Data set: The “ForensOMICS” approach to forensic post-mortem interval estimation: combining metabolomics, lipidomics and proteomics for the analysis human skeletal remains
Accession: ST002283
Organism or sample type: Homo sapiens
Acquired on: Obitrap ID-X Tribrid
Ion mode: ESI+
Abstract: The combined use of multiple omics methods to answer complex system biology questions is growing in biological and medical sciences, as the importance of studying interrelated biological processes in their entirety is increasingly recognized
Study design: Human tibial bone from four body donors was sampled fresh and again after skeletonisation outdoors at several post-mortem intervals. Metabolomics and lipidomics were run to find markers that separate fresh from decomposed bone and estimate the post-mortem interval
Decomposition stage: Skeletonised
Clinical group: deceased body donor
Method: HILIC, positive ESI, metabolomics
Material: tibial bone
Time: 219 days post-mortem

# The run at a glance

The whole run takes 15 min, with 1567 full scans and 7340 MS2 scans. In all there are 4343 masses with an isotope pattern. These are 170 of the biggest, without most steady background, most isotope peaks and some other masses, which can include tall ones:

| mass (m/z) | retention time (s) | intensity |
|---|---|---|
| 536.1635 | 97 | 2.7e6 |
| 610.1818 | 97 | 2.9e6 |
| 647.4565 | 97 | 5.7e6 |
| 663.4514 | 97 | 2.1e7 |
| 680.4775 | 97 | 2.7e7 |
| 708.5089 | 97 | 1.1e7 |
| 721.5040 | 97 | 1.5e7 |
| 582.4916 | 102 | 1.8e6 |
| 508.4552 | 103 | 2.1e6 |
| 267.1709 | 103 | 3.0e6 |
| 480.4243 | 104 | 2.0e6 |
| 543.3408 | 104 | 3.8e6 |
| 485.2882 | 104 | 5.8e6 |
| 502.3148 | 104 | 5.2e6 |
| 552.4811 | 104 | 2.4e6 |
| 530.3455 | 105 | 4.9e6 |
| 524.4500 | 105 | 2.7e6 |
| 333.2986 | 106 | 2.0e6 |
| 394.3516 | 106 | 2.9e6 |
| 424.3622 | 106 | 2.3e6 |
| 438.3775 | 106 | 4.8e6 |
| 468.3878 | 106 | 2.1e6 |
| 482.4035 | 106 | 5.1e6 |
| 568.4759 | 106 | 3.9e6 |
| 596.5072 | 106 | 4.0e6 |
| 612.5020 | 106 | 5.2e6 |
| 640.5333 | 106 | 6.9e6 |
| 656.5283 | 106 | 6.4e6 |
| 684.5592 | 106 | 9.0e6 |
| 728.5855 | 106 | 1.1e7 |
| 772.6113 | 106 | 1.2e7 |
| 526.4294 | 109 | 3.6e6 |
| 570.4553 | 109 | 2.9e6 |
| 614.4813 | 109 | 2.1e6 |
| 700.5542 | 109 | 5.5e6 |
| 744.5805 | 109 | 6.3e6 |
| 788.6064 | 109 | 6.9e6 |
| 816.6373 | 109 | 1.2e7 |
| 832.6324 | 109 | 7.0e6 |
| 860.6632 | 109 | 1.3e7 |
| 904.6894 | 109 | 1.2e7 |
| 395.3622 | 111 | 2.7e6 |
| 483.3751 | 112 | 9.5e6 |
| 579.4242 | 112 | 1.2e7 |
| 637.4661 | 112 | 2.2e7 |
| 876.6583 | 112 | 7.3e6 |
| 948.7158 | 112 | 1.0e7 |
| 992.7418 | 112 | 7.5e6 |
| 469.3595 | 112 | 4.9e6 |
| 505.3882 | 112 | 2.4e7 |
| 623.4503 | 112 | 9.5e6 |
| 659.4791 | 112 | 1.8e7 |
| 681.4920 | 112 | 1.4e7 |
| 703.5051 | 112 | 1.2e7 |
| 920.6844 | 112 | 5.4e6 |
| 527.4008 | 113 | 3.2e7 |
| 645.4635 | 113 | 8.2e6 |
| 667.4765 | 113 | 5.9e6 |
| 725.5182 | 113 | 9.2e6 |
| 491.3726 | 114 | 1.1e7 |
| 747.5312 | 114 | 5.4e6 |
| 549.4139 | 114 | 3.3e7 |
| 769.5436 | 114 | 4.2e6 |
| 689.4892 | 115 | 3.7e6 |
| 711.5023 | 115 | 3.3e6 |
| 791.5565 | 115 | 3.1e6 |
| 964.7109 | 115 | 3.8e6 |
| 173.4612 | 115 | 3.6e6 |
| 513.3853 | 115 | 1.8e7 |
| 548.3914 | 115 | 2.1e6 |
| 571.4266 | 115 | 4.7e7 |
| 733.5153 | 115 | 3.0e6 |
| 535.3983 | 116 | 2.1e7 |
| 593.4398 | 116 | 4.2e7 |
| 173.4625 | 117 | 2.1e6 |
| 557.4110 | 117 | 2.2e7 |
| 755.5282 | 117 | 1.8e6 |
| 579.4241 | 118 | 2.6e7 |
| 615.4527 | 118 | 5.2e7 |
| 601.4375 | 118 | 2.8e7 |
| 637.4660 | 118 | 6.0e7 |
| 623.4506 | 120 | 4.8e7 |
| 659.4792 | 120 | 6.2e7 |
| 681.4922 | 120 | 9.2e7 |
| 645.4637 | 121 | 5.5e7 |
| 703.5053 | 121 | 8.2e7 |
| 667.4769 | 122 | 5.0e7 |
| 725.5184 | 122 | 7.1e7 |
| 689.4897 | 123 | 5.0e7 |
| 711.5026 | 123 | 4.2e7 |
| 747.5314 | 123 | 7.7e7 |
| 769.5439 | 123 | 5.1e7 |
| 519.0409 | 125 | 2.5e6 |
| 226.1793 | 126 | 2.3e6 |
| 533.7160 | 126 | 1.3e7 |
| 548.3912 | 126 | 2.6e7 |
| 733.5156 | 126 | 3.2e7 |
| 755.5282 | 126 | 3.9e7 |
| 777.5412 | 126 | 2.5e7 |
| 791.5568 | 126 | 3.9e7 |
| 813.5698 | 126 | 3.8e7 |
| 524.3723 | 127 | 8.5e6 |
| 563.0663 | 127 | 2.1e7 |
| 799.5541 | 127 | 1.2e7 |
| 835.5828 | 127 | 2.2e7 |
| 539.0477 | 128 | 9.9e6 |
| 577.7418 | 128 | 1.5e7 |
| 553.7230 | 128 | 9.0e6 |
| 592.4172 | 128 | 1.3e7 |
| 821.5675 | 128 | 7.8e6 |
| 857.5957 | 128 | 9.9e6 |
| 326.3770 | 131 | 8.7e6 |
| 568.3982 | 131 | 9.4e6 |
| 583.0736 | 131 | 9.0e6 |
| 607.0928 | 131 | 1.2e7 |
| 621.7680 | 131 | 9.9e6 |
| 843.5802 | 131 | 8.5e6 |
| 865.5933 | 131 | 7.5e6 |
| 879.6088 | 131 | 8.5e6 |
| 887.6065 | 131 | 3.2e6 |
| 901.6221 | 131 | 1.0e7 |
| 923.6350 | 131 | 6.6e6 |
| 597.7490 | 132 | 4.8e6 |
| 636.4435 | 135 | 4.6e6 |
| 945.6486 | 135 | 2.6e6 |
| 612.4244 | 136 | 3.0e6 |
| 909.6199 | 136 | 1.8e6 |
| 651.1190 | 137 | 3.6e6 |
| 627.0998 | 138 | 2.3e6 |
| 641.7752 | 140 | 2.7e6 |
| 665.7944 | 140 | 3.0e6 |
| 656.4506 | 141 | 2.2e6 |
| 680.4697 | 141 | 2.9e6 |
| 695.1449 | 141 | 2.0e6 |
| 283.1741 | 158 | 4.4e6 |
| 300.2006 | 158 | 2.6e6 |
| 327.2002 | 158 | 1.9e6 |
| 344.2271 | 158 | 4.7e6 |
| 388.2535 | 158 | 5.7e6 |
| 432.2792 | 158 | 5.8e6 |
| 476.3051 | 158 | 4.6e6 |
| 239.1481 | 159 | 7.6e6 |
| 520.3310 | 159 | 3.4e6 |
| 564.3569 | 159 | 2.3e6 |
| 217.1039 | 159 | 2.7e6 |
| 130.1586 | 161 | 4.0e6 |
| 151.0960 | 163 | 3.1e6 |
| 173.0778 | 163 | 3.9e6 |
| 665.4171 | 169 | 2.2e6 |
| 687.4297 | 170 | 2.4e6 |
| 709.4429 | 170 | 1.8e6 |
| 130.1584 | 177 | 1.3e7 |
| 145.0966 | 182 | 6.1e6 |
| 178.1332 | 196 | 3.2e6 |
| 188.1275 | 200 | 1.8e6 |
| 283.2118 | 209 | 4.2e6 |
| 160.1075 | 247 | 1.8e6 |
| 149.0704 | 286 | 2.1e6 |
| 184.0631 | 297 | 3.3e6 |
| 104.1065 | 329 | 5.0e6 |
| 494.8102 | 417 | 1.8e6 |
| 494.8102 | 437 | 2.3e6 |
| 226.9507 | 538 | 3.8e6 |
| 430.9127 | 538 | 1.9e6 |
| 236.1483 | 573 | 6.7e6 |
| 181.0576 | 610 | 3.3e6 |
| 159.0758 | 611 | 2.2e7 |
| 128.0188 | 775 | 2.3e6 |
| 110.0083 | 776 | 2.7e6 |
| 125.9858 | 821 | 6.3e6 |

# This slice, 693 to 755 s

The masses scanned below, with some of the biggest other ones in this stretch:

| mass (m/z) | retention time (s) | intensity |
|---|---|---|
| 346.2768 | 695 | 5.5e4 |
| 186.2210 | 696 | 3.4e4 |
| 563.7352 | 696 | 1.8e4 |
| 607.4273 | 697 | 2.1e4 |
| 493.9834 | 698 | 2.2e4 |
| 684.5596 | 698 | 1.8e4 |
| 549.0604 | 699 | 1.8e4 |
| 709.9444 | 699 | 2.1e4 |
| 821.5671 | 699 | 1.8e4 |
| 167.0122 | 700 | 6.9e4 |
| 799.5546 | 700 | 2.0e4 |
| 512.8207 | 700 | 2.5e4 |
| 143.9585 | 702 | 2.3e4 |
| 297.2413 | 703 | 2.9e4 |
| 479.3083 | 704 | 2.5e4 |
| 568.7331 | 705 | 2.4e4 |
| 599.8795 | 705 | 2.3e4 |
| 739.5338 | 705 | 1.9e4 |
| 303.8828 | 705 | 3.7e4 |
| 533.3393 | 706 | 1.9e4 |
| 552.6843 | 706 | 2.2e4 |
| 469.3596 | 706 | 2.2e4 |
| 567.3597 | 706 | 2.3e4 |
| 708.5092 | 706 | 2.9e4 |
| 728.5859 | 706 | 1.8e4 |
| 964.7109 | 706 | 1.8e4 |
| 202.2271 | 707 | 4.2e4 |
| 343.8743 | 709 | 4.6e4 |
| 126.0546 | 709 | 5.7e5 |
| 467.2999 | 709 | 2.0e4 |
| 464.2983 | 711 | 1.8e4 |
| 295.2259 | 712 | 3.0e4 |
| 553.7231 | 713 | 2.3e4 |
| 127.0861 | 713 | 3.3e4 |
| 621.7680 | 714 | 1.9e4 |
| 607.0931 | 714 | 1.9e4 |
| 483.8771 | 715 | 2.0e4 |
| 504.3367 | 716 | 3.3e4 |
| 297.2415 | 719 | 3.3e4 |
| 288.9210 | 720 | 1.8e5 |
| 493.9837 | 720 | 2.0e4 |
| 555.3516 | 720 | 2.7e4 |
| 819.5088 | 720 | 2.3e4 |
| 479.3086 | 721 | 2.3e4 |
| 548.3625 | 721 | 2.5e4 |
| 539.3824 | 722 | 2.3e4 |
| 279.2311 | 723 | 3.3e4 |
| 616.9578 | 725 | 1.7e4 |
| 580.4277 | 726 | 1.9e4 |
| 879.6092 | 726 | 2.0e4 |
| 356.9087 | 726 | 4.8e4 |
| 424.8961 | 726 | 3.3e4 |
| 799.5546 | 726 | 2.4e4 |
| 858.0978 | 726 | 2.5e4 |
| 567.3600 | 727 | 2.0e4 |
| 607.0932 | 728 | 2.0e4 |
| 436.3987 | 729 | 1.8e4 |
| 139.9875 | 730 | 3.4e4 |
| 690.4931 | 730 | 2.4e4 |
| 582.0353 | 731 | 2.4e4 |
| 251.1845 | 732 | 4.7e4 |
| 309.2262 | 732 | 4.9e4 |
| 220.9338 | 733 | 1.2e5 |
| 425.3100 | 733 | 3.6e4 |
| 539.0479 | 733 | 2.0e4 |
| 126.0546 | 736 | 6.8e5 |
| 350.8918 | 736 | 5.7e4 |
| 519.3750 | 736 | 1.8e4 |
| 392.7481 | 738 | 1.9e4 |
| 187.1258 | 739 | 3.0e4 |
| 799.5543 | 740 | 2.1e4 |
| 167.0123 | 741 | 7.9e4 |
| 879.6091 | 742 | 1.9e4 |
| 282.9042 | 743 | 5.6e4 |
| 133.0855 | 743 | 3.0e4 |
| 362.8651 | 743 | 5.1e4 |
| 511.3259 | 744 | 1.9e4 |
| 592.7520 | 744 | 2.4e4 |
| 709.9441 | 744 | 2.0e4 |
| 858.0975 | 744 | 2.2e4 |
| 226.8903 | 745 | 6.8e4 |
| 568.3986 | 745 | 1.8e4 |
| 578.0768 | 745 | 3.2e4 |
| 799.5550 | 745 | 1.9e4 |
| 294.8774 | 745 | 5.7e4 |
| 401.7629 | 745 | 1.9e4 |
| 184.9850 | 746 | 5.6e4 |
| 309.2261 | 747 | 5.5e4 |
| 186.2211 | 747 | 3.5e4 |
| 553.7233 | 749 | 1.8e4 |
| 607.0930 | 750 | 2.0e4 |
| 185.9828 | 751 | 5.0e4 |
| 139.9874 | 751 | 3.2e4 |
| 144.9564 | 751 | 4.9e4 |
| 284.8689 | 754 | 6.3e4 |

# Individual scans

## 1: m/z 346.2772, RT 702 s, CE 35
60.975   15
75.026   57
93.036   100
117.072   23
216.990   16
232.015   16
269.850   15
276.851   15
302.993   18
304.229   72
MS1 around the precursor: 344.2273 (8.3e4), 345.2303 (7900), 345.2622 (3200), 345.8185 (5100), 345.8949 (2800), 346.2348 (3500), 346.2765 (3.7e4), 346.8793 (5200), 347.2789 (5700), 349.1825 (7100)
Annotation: Ion formula probably C19H40NO2S+. This scan alone may not settle the call.
Fragment ions:
  304.229 = C16H34NO2S+ loss of C3H6
  117.072 = C6H13S+
  93.036 = C3H9OS+
  75.026 = C3H7S+

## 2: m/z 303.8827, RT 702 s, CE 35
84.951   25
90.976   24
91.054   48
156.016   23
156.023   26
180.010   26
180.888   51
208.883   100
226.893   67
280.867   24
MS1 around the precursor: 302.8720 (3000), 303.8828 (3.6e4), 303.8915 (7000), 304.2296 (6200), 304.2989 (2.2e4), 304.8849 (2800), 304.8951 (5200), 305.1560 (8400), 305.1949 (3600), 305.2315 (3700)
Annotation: Likely inorganic or metal-containing ion.

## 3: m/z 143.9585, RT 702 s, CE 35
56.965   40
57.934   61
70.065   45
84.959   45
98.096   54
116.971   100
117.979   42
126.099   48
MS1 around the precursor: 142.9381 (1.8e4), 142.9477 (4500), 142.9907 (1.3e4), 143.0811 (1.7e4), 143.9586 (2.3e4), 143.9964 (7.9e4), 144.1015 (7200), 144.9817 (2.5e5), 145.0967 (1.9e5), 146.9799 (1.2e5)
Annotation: Likely inorganic or metal-containing ion. The spectrum may be mixed.

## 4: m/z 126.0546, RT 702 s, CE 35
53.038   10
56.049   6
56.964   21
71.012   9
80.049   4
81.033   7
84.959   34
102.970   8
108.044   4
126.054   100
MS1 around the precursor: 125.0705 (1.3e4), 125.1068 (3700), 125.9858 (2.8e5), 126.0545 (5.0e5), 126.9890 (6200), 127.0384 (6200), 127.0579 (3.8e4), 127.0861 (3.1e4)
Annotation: Likely formula C6H7NO2 ([M+H]+, ion C6H8NO2+).

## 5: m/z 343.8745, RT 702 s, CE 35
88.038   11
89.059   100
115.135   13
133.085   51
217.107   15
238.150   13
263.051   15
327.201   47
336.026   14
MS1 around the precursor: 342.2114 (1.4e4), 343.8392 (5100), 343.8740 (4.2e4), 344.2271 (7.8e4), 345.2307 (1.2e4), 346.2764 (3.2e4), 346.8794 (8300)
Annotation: No confident match or formula. The spectrum may be mixed.

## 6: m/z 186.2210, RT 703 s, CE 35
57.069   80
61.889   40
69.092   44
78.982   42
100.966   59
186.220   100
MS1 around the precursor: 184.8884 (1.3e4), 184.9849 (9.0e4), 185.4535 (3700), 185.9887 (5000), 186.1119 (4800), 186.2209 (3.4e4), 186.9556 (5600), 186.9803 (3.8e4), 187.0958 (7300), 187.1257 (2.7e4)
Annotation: Composition C12H28N+; not identified further. Some main peaks are unassigned, so the spectrum may be mixed.

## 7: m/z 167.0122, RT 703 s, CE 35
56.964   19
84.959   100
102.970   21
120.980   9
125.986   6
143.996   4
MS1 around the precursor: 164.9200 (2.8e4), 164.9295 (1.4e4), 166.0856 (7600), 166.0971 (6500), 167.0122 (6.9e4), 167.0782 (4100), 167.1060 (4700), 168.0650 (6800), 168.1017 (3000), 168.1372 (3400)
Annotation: Likely inorganic or metal-containing ion.

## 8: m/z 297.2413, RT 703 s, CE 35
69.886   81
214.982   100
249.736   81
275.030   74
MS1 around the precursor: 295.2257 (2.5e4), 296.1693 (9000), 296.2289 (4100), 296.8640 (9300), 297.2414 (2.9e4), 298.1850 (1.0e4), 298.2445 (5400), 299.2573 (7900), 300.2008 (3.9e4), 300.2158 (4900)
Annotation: Ion formula probably C18H33O3+. Some main peaks are unassigned, so the spectrum may be mixed.

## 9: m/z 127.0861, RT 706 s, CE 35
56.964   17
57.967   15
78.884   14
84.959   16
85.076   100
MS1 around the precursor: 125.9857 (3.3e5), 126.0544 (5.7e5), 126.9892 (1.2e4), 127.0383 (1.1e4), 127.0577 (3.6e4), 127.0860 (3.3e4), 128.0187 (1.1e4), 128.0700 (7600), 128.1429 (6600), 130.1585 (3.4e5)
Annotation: Likely formula C6H10N2O ([M+H]+, ion C6H11N2O+).
Fragment ions:
  85.076 = C4H9N2+ loss of C2H2O

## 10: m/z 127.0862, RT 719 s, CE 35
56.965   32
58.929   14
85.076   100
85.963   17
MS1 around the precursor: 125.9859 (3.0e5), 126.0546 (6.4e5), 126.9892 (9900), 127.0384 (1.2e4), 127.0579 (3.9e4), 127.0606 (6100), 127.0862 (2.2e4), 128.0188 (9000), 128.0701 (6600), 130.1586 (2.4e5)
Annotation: Likely formula C6H10N2O ([M+H]+, ion C6H11N2O+).
Fragment ions:
  85.076 = C4H9N2+ loss of C2H2O

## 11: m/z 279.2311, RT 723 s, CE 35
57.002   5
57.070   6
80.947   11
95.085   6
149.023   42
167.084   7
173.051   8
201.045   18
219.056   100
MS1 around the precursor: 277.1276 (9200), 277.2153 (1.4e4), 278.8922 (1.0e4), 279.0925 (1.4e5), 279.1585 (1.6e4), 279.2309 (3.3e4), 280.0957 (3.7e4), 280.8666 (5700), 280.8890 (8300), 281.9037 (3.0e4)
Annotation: Composition C18H31O2+; not identified further. This scan alone may not settle the call. The spectrum may be mixed.

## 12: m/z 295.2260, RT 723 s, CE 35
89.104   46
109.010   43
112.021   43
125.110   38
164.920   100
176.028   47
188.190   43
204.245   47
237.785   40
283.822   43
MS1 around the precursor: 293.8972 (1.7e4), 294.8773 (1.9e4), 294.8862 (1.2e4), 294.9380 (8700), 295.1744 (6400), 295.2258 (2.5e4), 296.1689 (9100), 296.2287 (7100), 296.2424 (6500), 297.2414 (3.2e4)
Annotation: Ion formula probably C18H31O3+. This scan alone may not settle the call. Some main peaks are unassigned, so the spectrum may be mixed. The spectrum may be mixed.

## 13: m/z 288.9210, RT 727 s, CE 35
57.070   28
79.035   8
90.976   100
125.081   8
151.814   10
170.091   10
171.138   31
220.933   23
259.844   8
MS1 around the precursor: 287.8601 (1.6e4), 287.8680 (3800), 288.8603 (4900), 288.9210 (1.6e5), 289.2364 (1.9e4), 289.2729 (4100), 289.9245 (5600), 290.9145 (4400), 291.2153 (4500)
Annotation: Unknown.

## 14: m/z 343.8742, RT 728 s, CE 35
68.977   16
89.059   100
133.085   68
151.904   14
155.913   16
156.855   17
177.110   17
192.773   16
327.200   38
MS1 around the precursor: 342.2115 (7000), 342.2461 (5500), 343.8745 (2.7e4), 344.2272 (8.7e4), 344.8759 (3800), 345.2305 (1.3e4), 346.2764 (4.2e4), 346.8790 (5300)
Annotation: No annotation. The spectrum may be mixed.

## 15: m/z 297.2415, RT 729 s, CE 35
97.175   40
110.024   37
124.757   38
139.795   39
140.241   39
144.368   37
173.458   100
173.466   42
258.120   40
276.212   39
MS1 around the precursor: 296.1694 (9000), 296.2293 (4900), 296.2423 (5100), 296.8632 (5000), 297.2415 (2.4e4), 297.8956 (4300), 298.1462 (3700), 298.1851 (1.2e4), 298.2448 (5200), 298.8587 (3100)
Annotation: Ion formula probably C18H33O3+. This scan alone may not settle the call. Some main peaks are unassigned, so the spectrum may be mixed.

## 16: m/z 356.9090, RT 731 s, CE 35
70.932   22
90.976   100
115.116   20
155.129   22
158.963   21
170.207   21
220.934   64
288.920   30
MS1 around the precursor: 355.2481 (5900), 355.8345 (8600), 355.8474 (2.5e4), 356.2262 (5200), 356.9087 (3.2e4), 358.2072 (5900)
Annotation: Likely inorganic or metal-containing ion. This scan alone may not settle the call.

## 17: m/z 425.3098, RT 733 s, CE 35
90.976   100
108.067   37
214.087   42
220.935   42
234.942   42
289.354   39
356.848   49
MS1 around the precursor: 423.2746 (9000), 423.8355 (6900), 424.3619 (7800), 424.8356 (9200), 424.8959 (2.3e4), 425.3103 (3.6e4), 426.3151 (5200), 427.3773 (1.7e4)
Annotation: Ion formula probably C21H45O8+. This scan alone may not settle the call. Some main peaks are unassigned, so the spectrum may be mixed.

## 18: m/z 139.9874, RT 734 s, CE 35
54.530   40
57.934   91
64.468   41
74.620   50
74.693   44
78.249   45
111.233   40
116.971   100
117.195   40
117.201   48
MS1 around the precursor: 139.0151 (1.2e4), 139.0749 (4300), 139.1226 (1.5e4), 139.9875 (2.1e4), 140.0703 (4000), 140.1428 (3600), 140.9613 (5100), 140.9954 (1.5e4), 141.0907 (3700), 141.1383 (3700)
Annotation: Likely inorganic or metal-containing ion.

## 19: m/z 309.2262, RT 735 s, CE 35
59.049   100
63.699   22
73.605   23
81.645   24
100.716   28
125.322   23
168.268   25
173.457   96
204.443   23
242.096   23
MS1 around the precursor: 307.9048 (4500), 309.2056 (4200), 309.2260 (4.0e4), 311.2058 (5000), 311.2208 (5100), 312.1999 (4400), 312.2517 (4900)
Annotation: Composition C15H33O6+; not identified further. This scan alone may not settle the call. Some main peaks are unassigned, so the spectrum may be mixed.

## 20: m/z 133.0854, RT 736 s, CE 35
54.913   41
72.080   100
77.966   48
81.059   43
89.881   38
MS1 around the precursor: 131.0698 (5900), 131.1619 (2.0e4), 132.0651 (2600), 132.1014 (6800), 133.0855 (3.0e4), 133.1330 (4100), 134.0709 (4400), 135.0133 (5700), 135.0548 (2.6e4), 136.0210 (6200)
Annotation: Ion formula probably C6H13O3+. Some main peaks are unassigned, so the spectrum may be mixed.

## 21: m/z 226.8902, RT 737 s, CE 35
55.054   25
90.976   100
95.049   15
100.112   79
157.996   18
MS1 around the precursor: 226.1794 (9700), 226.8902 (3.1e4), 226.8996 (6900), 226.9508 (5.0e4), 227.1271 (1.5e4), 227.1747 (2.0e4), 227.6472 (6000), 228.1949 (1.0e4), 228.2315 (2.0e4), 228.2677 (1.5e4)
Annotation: Likely inorganic or metal-containing ion. This scan alone may not settle the call. The spectrum may be mixed.

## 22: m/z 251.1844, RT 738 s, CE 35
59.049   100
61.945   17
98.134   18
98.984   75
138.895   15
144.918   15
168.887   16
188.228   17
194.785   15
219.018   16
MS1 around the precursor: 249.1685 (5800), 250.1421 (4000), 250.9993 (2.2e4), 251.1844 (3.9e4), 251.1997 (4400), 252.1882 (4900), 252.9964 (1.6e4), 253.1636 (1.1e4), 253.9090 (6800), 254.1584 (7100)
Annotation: Composition C12H27O5+; not identified further. This scan alone may not settle the call. Some main peaks are unassigned, so the spectrum may be mixed.

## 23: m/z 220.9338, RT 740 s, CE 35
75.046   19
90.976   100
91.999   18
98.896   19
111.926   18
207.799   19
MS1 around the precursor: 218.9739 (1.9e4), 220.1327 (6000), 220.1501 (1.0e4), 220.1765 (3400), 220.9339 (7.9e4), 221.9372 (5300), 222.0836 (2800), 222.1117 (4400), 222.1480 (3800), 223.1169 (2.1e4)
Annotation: Likely inorganic or metal-containing ion.

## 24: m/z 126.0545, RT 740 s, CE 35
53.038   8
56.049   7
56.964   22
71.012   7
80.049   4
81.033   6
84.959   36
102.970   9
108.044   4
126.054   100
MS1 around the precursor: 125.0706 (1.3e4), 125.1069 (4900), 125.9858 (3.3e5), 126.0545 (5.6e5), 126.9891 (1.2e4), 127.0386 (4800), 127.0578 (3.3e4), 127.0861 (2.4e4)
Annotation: Likely formula C6H7NO2 ([M+H]+, ion C6H8NO2+).

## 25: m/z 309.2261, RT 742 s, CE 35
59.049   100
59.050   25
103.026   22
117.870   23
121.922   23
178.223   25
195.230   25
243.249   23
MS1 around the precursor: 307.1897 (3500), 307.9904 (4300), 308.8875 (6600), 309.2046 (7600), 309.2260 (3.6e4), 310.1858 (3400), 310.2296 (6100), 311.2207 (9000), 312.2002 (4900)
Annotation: Ion formula probably C15H33O6+. This scan alone may not settle the call.

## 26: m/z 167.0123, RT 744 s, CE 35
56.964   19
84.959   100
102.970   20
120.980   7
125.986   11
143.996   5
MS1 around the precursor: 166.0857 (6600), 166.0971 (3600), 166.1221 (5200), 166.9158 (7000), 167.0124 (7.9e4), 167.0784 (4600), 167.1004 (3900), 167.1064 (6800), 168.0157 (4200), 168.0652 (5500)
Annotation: Likely inorganic or metal-containing ion.

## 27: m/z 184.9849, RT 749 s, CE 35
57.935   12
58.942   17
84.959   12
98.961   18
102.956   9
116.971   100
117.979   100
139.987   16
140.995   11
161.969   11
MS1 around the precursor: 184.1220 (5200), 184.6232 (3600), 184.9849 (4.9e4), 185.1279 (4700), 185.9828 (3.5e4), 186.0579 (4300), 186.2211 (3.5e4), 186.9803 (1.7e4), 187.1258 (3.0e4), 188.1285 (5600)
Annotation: Likely inorganic or metal-containing ion.

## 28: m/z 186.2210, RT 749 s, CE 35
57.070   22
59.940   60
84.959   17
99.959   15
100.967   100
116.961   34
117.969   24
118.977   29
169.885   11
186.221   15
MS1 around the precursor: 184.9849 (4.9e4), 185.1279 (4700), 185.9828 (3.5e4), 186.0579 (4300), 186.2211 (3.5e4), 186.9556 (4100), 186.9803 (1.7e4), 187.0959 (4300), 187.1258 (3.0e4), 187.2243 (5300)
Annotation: Composition C12H28N+; not identified further. This scan alone may not settle the call. Some main peaks are unassigned, so the spectrum may be mixed. The spectrum may be mixed.

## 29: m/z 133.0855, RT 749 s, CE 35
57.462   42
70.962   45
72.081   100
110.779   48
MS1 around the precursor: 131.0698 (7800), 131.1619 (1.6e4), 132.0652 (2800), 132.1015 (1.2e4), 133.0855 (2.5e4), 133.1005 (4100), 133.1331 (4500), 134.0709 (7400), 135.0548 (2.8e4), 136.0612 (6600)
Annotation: Composition C6H13O3+; not identified further. This scan alone may not settle the call. Some main peaks are unassigned, so the spectrum may be mixed.

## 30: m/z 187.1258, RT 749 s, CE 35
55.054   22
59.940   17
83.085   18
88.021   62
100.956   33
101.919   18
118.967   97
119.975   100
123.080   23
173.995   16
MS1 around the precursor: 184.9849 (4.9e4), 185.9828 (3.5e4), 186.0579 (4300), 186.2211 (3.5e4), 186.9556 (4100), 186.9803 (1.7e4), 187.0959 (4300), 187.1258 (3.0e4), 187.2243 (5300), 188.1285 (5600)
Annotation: Composition C9H19N2S+; not identified further. This scan alone may not settle the call. Some main peaks are unassigned, so the spectrum may be mixed. The spectrum may be mixed.

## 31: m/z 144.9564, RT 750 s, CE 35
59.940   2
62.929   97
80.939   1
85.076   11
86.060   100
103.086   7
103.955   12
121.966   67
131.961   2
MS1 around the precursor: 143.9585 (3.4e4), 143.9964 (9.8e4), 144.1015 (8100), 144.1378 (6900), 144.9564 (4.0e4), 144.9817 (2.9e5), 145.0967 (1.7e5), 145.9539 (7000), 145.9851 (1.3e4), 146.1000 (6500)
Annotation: Unassigned. The spectrum may be mixed.

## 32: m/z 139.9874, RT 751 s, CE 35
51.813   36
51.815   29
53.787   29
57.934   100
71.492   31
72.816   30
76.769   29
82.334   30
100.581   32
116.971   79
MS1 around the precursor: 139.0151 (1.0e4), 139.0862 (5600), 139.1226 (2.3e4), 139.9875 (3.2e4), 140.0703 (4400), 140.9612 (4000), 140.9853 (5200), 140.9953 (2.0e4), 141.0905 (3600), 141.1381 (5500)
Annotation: Likely inorganic or metal-containing ion. This scan alone may not settle the call.

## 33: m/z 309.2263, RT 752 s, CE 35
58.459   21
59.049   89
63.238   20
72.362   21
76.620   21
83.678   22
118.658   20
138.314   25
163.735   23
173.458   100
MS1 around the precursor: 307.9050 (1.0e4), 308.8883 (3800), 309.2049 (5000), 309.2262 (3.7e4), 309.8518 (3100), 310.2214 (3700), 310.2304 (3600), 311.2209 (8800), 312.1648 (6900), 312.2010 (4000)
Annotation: Ion formula probably C15H33O6+. This scan alone may not settle the call. Some main peaks are unassigned, so the spectrum may be mixed.

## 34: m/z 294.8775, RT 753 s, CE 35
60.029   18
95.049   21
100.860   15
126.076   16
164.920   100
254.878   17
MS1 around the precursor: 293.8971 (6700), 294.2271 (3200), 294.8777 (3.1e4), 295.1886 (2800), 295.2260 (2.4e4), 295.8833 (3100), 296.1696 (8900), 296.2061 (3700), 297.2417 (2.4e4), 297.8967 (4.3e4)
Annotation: Likely inorganic or metal-containing ion. This scan alone may not settle the call.

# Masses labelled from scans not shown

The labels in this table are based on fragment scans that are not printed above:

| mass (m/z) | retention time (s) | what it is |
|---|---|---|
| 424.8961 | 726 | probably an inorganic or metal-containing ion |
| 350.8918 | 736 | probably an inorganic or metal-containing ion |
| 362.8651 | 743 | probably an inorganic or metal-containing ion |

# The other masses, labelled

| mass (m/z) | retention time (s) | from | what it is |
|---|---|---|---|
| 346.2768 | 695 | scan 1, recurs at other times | tentatively C19H40NO2S+ (perhaps background, or a peak's tail) |
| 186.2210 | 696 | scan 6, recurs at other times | probably C12H28N+ (the spectrum may be mixed) (perhaps background, or a peak's tail) |
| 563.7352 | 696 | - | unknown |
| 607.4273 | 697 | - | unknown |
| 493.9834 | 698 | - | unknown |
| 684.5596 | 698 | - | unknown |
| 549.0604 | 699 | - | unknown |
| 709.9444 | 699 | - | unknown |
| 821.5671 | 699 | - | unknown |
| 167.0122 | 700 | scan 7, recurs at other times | probably an inorganic or metal-containing ion (perhaps background, or a peak's tail) |
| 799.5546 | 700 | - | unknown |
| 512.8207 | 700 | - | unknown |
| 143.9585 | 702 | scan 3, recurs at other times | probably an inorganic or metal-containing ion (perhaps background, or a peak's tail) |
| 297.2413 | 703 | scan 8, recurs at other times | tentatively C18H33O3+ (the spectrum may be mixed) (perhaps background, or a peak's tail) |
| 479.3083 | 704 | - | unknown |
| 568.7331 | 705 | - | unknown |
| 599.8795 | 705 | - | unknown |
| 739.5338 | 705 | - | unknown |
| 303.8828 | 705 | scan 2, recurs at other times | probably an inorganic or metal-containing ion (perhaps background, or a peak's tail) |
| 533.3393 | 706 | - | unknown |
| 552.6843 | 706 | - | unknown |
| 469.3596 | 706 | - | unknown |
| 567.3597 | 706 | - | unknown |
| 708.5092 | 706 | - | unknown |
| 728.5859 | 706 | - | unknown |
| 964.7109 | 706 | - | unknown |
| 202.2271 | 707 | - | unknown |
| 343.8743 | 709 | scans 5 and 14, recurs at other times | unknown (perhaps background, or a peak's tail) |
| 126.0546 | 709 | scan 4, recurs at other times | probably C6H7NO2 [M+H]+ (perhaps background, or a peak's tail) |
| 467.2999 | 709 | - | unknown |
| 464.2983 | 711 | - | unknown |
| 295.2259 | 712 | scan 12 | tentatively C18H31O3+ (the spectrum may be mixed) |
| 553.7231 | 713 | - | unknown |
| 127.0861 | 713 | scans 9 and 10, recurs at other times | probably C6H10N2O [M+H]+ (perhaps background, or a peak's tail) |
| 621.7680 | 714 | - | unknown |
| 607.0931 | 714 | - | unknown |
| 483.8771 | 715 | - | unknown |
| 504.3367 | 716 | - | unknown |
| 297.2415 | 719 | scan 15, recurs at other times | tentatively C18H33O3+ (the spectrum may be mixed) (perhaps background, or a peak's tail) |
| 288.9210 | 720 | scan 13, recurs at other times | unknown (perhaps background, or a peak's tail) |
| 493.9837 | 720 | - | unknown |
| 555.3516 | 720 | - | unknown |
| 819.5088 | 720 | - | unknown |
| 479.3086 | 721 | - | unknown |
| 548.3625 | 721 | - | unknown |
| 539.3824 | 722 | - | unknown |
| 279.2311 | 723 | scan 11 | probably C18H31O2+ (the spectrum may be mixed) |
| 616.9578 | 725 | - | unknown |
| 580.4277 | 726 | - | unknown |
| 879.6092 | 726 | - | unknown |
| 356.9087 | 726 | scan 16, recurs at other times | probably an inorganic or metal-containing ion (perhaps background, or a peak's tail) |
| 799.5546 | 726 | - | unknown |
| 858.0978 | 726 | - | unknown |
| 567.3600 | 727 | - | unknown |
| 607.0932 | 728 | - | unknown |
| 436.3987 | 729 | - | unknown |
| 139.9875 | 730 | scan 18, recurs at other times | probably an inorganic or metal-containing ion (perhaps background, or a peak's tail) |
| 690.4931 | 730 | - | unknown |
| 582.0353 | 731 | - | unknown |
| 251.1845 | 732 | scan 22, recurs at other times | probably C12H27O5+ (the spectrum may be mixed) (perhaps background, or a peak's tail) |
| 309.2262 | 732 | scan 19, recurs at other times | probably C15H33O6+ (the spectrum may be mixed) (perhaps background, or a peak's tail) |
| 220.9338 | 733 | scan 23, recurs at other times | probably an inorganic or metal-containing ion (perhaps background, or a peak's tail) |
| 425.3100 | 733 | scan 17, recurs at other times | tentatively C21H45O8+ (the spectrum may be mixed) (perhaps background, or a peak's tail) |
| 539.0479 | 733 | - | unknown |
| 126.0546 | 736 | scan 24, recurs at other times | probably C6H7NO2 [M+H]+ (perhaps background, or a peak's tail) |
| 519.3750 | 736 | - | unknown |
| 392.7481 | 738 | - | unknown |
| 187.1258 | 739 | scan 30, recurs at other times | probably C9H19N2S+ (the spectrum may be mixed) (perhaps background, or a peak's tail) |
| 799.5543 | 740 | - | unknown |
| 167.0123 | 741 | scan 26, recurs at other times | probably an inorganic or metal-containing ion (perhaps background, or a peak's tail) |
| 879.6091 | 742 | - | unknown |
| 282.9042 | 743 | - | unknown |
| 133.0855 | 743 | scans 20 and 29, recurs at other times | tentatively C6H13O3+ (the spectrum may be mixed) (perhaps background, or a peak's tail) |
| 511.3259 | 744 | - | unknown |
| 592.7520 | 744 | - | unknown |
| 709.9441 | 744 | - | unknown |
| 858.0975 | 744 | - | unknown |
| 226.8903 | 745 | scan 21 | probably an inorganic or metal-containing ion |
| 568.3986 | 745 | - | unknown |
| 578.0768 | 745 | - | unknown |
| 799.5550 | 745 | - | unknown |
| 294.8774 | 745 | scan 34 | probably an inorganic or metal-containing ion |
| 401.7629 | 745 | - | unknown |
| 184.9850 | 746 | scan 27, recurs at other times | probably an inorganic or metal-containing ion (perhaps background, or a peak's tail) |
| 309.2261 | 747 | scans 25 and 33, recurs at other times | tentatively C15H33O6+ (perhaps background, or a peak's tail) |
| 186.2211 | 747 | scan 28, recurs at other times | probably C12H28N+ (the spectrum may be mixed) (perhaps background, or a peak's tail) |
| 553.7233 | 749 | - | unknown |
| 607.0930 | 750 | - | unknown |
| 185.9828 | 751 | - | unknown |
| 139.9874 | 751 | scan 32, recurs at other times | probably an inorganic or metal-containing ion (perhaps background, or a peak's tail) |
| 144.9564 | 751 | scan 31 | unknown |
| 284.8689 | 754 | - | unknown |